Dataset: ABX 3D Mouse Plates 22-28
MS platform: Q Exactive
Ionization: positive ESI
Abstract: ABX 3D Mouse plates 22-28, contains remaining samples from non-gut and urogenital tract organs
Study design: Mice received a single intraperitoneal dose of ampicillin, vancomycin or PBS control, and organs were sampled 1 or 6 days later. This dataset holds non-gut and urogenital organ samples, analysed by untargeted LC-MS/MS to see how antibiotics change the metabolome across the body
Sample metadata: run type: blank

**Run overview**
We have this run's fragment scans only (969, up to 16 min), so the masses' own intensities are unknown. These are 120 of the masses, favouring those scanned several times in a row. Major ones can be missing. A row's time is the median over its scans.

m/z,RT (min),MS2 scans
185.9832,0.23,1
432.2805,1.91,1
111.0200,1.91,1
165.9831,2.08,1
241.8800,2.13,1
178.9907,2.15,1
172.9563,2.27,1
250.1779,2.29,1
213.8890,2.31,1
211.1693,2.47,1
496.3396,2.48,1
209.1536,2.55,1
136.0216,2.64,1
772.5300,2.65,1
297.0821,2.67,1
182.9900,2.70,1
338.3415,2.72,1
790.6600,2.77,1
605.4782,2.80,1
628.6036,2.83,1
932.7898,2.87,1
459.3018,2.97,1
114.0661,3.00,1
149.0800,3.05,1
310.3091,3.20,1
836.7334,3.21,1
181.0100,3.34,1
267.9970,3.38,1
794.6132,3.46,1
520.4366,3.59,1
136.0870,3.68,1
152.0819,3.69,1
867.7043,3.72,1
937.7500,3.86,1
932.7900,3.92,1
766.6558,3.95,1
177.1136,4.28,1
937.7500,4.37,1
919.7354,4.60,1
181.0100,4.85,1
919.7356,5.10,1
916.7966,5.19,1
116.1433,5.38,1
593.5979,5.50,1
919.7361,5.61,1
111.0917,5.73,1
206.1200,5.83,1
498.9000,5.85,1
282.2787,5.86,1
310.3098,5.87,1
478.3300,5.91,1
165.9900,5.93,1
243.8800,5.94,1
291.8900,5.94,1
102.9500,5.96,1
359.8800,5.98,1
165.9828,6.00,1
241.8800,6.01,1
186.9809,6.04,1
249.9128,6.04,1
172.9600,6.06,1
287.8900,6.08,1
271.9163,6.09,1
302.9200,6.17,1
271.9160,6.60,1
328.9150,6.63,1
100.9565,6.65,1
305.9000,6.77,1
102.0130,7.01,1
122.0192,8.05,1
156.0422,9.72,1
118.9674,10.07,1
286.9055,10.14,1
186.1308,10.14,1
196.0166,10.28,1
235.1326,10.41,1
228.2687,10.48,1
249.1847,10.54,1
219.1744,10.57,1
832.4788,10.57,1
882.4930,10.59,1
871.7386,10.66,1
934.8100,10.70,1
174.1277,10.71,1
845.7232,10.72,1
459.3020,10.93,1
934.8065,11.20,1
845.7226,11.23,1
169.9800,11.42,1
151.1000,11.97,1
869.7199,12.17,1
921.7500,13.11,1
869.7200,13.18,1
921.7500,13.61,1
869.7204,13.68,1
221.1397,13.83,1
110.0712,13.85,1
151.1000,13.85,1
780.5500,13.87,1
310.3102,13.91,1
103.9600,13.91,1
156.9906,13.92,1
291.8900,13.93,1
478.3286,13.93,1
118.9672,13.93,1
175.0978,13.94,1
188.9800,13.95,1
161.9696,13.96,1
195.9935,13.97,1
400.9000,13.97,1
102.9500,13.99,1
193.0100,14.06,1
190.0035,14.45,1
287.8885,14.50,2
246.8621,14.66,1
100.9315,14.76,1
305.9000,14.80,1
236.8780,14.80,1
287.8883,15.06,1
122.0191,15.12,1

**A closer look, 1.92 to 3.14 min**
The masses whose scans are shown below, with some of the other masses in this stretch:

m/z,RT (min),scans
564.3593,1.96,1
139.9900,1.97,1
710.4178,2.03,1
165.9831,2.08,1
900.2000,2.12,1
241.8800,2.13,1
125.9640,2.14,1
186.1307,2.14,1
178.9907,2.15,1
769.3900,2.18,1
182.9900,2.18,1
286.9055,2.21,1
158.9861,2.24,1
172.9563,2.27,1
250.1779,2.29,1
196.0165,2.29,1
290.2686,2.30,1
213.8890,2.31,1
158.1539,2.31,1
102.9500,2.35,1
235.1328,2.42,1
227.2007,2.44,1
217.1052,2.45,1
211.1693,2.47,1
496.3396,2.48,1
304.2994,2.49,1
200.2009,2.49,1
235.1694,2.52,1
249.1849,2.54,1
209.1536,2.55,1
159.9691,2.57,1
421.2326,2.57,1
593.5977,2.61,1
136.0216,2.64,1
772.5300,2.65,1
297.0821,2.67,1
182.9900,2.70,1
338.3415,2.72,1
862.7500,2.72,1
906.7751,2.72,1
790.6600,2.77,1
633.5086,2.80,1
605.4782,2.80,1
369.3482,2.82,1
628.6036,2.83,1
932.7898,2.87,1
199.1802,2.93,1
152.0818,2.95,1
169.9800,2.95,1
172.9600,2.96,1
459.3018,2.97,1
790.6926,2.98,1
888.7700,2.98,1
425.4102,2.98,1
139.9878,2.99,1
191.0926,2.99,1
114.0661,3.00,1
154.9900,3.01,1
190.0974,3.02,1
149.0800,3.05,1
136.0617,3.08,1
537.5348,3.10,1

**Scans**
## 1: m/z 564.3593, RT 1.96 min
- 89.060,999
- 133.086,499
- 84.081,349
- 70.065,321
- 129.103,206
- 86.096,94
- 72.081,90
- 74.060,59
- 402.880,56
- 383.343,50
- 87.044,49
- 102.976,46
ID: The ion is C24H54NO13+. Estimated probability 1.00. Class: Organooxygen compounds.
Assigned peaks: 87.044: C4H7O2+; 89.060: C4H9O2+; 133.086: C6H13O3+

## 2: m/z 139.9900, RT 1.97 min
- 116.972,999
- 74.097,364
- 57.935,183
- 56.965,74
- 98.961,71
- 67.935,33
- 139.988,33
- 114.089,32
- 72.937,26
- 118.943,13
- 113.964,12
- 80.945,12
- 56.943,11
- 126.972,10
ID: Likely inorganic or metal-containing ion. Estimated probability 0.80.

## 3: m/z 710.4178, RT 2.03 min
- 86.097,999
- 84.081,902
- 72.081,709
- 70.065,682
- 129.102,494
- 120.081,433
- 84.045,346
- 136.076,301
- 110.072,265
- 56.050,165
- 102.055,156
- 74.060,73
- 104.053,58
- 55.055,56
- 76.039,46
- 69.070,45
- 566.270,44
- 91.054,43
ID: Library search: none. Formula: undetermined. Small ions: 120.081 C8H10N+, 102.055 C4H8NO2+, 86.097 C5H12N+, 84.081 C5H10N+, 84.045 C4H6NO+, 74.060 C3H8NO+, 72.081 C4H10N+, 70.065 C4H8N+, 56.050 C3H6N+, 55.055 C4H7+. Often a marker: 120.081 (phenylalanine immonium), 86.097 (leucine or isoleucine immonium), 84.081 (lysine or pipecolate immonium); isomers are possible.

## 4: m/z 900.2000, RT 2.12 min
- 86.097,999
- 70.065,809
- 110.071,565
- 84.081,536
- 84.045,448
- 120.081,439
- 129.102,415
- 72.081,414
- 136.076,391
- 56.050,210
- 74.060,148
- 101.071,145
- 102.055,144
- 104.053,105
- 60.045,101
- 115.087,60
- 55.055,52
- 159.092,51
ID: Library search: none. Formula: undetermined. Small ions: 159.092 C10H11N2+, 129.102 C6H13N2O+, 120.081 C8H10N+, 115.087 C5H11N2O+, 102.055 C4H8NO2+, 101.071 C4H9N2O+, 86.097 C5H12N+, 84.081 C5H10N+, 84.045 C4H6NO+, 74.060 C3H8NO+, 72.081 C4H10N+, 70.065 C4H8N+, 60.045 C2H6NO+, 56.050 C3H6N+, 55.055 C4H7+. Often a marker: 120.081 (phenylalanine immonium), 86.097 (leucine or isoleucine immonium), 84.081 (lysine or pipecolate immonium); isomers are possible.

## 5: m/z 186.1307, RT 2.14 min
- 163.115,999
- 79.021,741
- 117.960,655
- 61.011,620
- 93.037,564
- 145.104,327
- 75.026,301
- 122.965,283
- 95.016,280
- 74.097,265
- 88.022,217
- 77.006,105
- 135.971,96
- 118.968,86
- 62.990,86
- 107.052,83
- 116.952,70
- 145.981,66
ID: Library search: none. Formula: undetermined. Small ions: 74.097 C4H12N+.

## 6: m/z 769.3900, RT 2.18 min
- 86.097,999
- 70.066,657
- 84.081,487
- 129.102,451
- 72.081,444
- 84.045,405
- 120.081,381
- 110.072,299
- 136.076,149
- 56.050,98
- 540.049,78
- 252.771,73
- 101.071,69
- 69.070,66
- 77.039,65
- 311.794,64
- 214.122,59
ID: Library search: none. Formula: undetermined. Small ions: 129.102 C6H13N2O+, 120.081 C8H10N+, 101.071 C4H9N2O+, 86.097 C5H12N+, 84.081 C5H10N+, 84.045 C4H6NO+, 77.039 C6H5+, 72.081 C4H10N+, 70.066 C4H8N+, 69.070 C5H9+, 56.050 C3H6N+. Often a marker: 120.081 (phenylalanine immonium), 86.097 (leucine or isoleucine immonium), 84.081 (lysine or pipecolate immonium); isomers are possible.

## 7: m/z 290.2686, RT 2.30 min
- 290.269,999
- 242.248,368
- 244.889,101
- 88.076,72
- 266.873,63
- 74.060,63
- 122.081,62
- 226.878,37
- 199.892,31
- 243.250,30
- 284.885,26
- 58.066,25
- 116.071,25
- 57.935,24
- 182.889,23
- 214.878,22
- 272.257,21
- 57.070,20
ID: Ion C16H36NO3+, likely [M+H]+ of C16H35NO3; structure open. Estimated probability 0.80.
Assigned peaks: 57.070: C4H9+; 58.066: C3H8N+; 74.060: C3H8NO+; 88.076: C4H10NO+; 116.071: C5H10NO2+; 122.081: C4H12NO3+; 242.248: C15H32NO+; 272.257: C16H34NO2+; 290.269: C16H36NO3+ (precursor)

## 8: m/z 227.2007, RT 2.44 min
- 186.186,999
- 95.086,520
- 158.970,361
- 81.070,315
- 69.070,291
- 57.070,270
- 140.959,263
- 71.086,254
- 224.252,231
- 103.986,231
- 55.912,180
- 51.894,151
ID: Tentative composition C14H27O2+.

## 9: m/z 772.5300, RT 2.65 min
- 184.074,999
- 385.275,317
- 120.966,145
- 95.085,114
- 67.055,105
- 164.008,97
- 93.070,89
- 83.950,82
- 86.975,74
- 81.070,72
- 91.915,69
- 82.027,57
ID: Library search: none. Formula: undetermined. Small ions: 95.085 C7H11+, 93.070 C7H9+, 81.070 C6H9+, 67.055 C5H7+.

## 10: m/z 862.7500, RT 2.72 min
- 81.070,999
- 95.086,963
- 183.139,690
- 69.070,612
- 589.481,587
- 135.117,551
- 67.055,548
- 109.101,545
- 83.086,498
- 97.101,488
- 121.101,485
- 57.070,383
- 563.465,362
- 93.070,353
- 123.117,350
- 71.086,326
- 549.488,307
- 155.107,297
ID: Ion C53H100NO7+, likely [M+NH4]+ of C53H96O7; structure open. Estimated probability 0.92. Class: Glycerolipids.
Assigned peaks: 57.070: C4H9+; 67.055: C5H7+; 69.070: C5H9+; 71.086: C5H11+; 81.070: C6H9+; 83.086: C6H11+; 93.070: C7H9+; 95.086: C7H11+; 97.101: C7H13+; 109.101: C8H13+; 121.101: C9H13+; 123.117: C9H15+; 135.117: C10H15+; 155.107: C9H15O2+; 183.139: C11H19O2+; 549.488: C35H65O4+; 563.465: C35H63O5+; 589.481: C37H65O5+

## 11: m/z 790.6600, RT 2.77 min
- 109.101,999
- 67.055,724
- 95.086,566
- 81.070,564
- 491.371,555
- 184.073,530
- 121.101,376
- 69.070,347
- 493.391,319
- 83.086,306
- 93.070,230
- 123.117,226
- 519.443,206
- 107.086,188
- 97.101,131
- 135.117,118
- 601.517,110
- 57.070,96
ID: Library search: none. Formula: undetermined. Small ions: 135.117 C10H15+, 123.117 C9H15+, 121.101 C9H13+, 109.101 C8H13+, 107.086 C8H11+, 97.101 C7H13+, 95.086 C7H11+, 93.070 C7H9+, 83.086 C6H11+, 81.070 C6H9+, 69.070 C5H9+, 67.055 C5H7+, 57.070 C4H9+.

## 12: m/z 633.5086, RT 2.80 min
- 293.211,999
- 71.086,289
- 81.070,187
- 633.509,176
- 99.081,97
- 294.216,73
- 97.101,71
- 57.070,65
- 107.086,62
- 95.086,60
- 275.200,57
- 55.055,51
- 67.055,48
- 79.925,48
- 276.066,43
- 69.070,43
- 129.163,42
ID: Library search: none. Formula candidates: C39H69O6+, score 0.84. If right, neutral C39H68O6, [M+H]+. Assuming C39H69O6+: fragments: 293.211 C18H29O3+, 275.200 C18H27O2+, 129.163 C9H21+, 107.086 C8H11+, 99.081 C6H11O+, 97.101 C7H13+, 95.086 C7H11+, 81.070 C6H9+, 71.086 C5H11+, 69.070 C5H9+, 67.055 C5H7+, 57.070 C4H9+, 55.055 C4H7+.

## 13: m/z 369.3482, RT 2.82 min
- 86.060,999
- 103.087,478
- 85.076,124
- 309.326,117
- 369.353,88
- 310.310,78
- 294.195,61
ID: Ion C22H45N2O2+, likely [M+H]+ of C22H44N2O2; structure open. Estimated probability 0.98.
Assigned peaks: 85.076: C4H9N2+; 86.060: C4H8NO+; 103.087: C4H11N2O+; 309.326: C20H41N2+; 310.310: C20H40NO+
Possible structures for C22H44N2O2 [M+H]+ (probability): 0.17 CCCCCCCCCCCCCCCCCC(=O)NCCNC(C)=O (in silico); 0.83 other

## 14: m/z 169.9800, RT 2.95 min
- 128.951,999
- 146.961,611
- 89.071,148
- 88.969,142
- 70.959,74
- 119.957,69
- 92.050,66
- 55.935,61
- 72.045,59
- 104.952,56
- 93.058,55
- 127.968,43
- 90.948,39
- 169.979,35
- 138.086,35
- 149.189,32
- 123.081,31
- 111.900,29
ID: Likely inorganic or metal-containing ion. Estimated probability 0.80.

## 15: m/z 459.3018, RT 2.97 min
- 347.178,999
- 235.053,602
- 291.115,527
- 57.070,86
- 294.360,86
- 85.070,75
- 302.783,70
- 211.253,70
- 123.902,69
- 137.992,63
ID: Ion C28H44O3P+, likely [M+H]+ of C28H43O3P; structure open. Estimated probability 0.87. Class: Benzene and substituted derivatives.
Assigned peaks: 57.070: C4H9+; 235.053: C12H12O3P+; 291.115: C16H20O3P+; 347.178: C20H28O3P+
Possible structures for C28H43O3P [M+H]+ (probability): 0.29 bis(2,4-ditert-butylphenyl) hydrogen phosphite, CC(C)(C)c1ccc(OP(O)Oc2ccc(C(C)(C)C)cc2C(C)(C)C)c(C(C)(C)C)c1; 0.03 bis(3,5-ditert-butylphenyl) hydrogen phosphite, CC(C)(C)c1cc(OP(O)Oc2cc(C(C)(C)C)cc(C(C)(C)C)c2)cc(C(C)(C)C)c1; 0.03 bis(3,4-ditert-butylphenyl) hydrogen phosphite, CC(C)(C)c1ccc(OP(O)Oc2ccc(C(C)(C)C)c(C(C)(C)C)c2)cc1C(C)(C)C; 0.65 other

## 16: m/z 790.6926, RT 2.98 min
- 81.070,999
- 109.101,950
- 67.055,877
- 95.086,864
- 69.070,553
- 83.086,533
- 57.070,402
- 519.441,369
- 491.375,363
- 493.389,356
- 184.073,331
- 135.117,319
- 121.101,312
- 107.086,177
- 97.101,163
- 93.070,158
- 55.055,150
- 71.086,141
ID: Lipid: TG 46:3 (C49H88O6, [M+NH4]+). Sum composition; the individual chains are not resolved.
Assigned peaks: 55.055: C4H7+; 57.070: C4H9+; 67.055: C5H7+; 69.070: C5H9+; 71.086: C5H11+; 81.070: C6H9+; 83.086: C6H11+; 93.070: C7H9+; 95.086: C7H11+; 97.101: C7H13+; 107.086: C8H11+; 109.101: C8H13+; 121.101: C9H13+; 135.117: C10H15+; 491.375: C30H51O5+; 493.389: C30H53O5+; 519.441: C33H59O4+

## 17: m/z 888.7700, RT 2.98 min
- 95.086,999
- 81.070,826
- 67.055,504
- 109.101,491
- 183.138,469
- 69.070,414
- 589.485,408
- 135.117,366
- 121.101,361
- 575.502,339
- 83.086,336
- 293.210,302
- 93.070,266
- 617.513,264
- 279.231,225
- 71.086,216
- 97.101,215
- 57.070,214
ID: Ion C55H102NO7+, likely [M+NH4]+ of C55H98O7; structure open. Estimated probability 0.80. Class: Glycerolipids.
Assigned peaks: 57.070: C4H9+; 67.055: C5H7+; 69.070: C5H9+; 71.086: C5H11+; 81.070: C6H9+; 83.086: C6H11+; 93.070: C7H9+; 95.086: C7H11+; 97.101: C7H13+; 109.101: C8H13+; 121.101: C9H13+; 135.117: C10H15+; 183.138: C11H19O2+; 279.231: C18H31O2+; 293.210: C18H29O3+; 575.502: C37H67O4+; 589.485: C37H65O5+; 617.513: C39H69O5+

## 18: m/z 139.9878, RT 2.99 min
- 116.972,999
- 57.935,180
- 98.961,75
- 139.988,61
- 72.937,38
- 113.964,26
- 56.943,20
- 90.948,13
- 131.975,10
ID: Likely inorganic or metal-containing ion. Estimated probability 0.80.

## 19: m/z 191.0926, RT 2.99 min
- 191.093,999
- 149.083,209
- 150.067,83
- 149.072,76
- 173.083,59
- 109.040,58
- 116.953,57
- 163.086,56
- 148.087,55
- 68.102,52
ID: The ion is C9H11N4O+. Estimated probability 1.00.
Assigned peaks: 109.040: C5H5N2O+; 148.087: C8H10N3+; 149.072: C8H9N2O+; 149.083: C7H9N4+; 150.067: C7H8N3O+; 173.083: C9H9N4+; 191.093: C9H11N4O+ (precursor)

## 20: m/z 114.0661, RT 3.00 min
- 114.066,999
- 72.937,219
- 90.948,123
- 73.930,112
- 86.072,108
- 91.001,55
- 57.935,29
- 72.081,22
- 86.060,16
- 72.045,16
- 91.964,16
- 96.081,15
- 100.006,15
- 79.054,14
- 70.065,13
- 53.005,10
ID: The ion is C4H8N3O+.

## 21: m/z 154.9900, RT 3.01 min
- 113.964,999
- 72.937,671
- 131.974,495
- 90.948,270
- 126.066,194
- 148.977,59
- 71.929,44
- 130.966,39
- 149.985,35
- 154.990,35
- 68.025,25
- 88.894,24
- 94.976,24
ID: Likely inorganic or metal-containing ion. Estimated probability 0.80.

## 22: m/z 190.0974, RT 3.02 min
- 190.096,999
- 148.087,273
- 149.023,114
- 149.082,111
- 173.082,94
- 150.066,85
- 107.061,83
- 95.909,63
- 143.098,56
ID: Ion C10H12N3O+, likely [M+H]+ of C10H11N3O; structure open. Estimated probability 0.77.
Assigned peaks: 107.061: C6H7N2+; 148.087: C8H10N3+; 150.066: C7H8N3O+; 190.096: C10H12N3O+ (precursor)
Possible structures for C10H11N3O [M+H]+ (probability): 0.10 2-(4-aminophenyl)-5-methyl-4H-pyrazol-3-one, CC1=NN(c2ccc(N)cc2)C(=O)C1; 0.90 other

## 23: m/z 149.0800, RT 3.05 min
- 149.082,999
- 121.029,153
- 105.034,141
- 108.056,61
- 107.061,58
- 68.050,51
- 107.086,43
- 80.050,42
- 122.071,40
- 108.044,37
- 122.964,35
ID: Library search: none. Formula: undetermined. Small ions: 80.050 C5H6N+, 68.050 C4H6N+.

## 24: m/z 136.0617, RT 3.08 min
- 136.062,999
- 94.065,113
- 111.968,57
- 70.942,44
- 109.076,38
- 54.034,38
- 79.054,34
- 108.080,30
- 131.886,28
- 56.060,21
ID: Tentative composition C5H6N5+.

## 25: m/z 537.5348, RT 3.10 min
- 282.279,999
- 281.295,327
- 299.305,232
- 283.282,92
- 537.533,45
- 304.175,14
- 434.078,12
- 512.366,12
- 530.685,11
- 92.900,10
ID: [M+H]+ of C34H68N2O2; a weak lead is N-[2-(hexadecanoylamino)ethyl]hexadecanamide, CCCCCCCCCCCCCCCC(=O)NCCNC(=O)CCCCCCCCCCCCCCC or something close to it. Estimated probability 0.51. Class: Fatty Acyls.
Assigned peaks: 281.295: C18H37N2+; 282.279: C18H36NO+; 299.305: C18H39N2O+; 537.533: C34H69N2O2+ (precursor)
Possible structures for C34H68N2O2 [M+H]+ (probability): 0.40 N-[2-(hexadecanoylamino)ethyl]hexadecanamide, CCCCCCCCCCCCCCCC(=O)NCCNC(=O)CCCCCCCCCCCCCCC; 0.60 other

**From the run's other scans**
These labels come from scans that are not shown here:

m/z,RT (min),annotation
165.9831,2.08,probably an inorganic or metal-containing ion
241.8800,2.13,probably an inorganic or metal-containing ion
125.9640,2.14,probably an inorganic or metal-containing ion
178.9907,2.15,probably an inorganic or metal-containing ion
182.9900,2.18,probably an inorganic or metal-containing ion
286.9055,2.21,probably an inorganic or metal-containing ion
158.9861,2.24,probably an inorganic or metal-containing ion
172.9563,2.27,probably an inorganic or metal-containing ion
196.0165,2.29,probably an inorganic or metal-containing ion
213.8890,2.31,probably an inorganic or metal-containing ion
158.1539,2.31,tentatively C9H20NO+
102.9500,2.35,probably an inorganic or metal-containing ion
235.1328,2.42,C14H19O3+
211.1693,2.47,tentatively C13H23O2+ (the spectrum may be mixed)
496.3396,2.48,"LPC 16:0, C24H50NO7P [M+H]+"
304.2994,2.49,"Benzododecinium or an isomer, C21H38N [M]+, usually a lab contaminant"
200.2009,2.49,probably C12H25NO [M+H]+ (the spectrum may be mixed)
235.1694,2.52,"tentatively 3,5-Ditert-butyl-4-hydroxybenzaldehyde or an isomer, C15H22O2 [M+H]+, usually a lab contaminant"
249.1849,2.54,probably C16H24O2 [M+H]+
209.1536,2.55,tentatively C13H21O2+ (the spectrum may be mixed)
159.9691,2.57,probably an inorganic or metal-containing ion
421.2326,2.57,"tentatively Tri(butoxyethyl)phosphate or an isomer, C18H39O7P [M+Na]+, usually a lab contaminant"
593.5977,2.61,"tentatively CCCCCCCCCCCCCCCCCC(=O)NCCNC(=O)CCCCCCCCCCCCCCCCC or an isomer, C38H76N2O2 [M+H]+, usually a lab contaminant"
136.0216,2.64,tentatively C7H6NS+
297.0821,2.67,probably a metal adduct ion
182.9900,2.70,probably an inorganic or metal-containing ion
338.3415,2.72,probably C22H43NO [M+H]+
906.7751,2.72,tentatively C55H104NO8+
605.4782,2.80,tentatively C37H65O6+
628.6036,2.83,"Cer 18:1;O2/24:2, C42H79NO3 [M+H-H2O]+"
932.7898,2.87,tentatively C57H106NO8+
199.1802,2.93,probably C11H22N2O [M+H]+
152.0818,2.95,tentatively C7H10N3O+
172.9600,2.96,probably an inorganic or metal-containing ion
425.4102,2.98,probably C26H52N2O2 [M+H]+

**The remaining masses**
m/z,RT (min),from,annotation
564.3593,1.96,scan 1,C24H54NO13+
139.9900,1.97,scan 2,probably an inorganic or metal-containing ion
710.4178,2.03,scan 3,unknown
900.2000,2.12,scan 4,unknown
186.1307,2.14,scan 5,unknown
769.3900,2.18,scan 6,unknown
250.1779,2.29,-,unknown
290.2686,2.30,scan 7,probably C16H35NO3 [M+H]+
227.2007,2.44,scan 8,tentatively C14H27O2+
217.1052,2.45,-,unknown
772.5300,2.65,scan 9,unknown
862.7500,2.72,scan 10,probably C53H96O7 [M+NH4]+
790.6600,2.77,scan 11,unknown
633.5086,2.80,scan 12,unknown
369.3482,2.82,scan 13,probably C22H44N2O2 [M+H]+
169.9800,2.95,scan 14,probably an inorganic or metal-containing ion
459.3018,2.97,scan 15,probably C28H43O3P [M+H]+
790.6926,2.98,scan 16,"TG 46:3, C49H88O6 [M+NH4]+"
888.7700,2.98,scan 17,probably C55H98O7 [M+NH4]+
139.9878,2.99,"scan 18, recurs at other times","probably an inorganic or metal-containing ion (perhaps background, or a peak's tail)"
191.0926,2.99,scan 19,C9H11N4O+
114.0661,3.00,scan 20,probably C4H8N3O+
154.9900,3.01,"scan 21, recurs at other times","probably an inorganic or metal-containing ion (perhaps background, or a peak's tail)"
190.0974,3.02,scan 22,probably C10H11N3O [M+H]+
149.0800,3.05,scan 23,unknown
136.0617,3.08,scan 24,tentatively C5H6N5+
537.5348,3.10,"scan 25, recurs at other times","tentatively N-[2-(hexadecanoylamino)ethyl]hexadecanamide or an isomer, C34H68N2O2 [M+H]+, usually a lab contaminant (perhaps background, or a peak's tail)"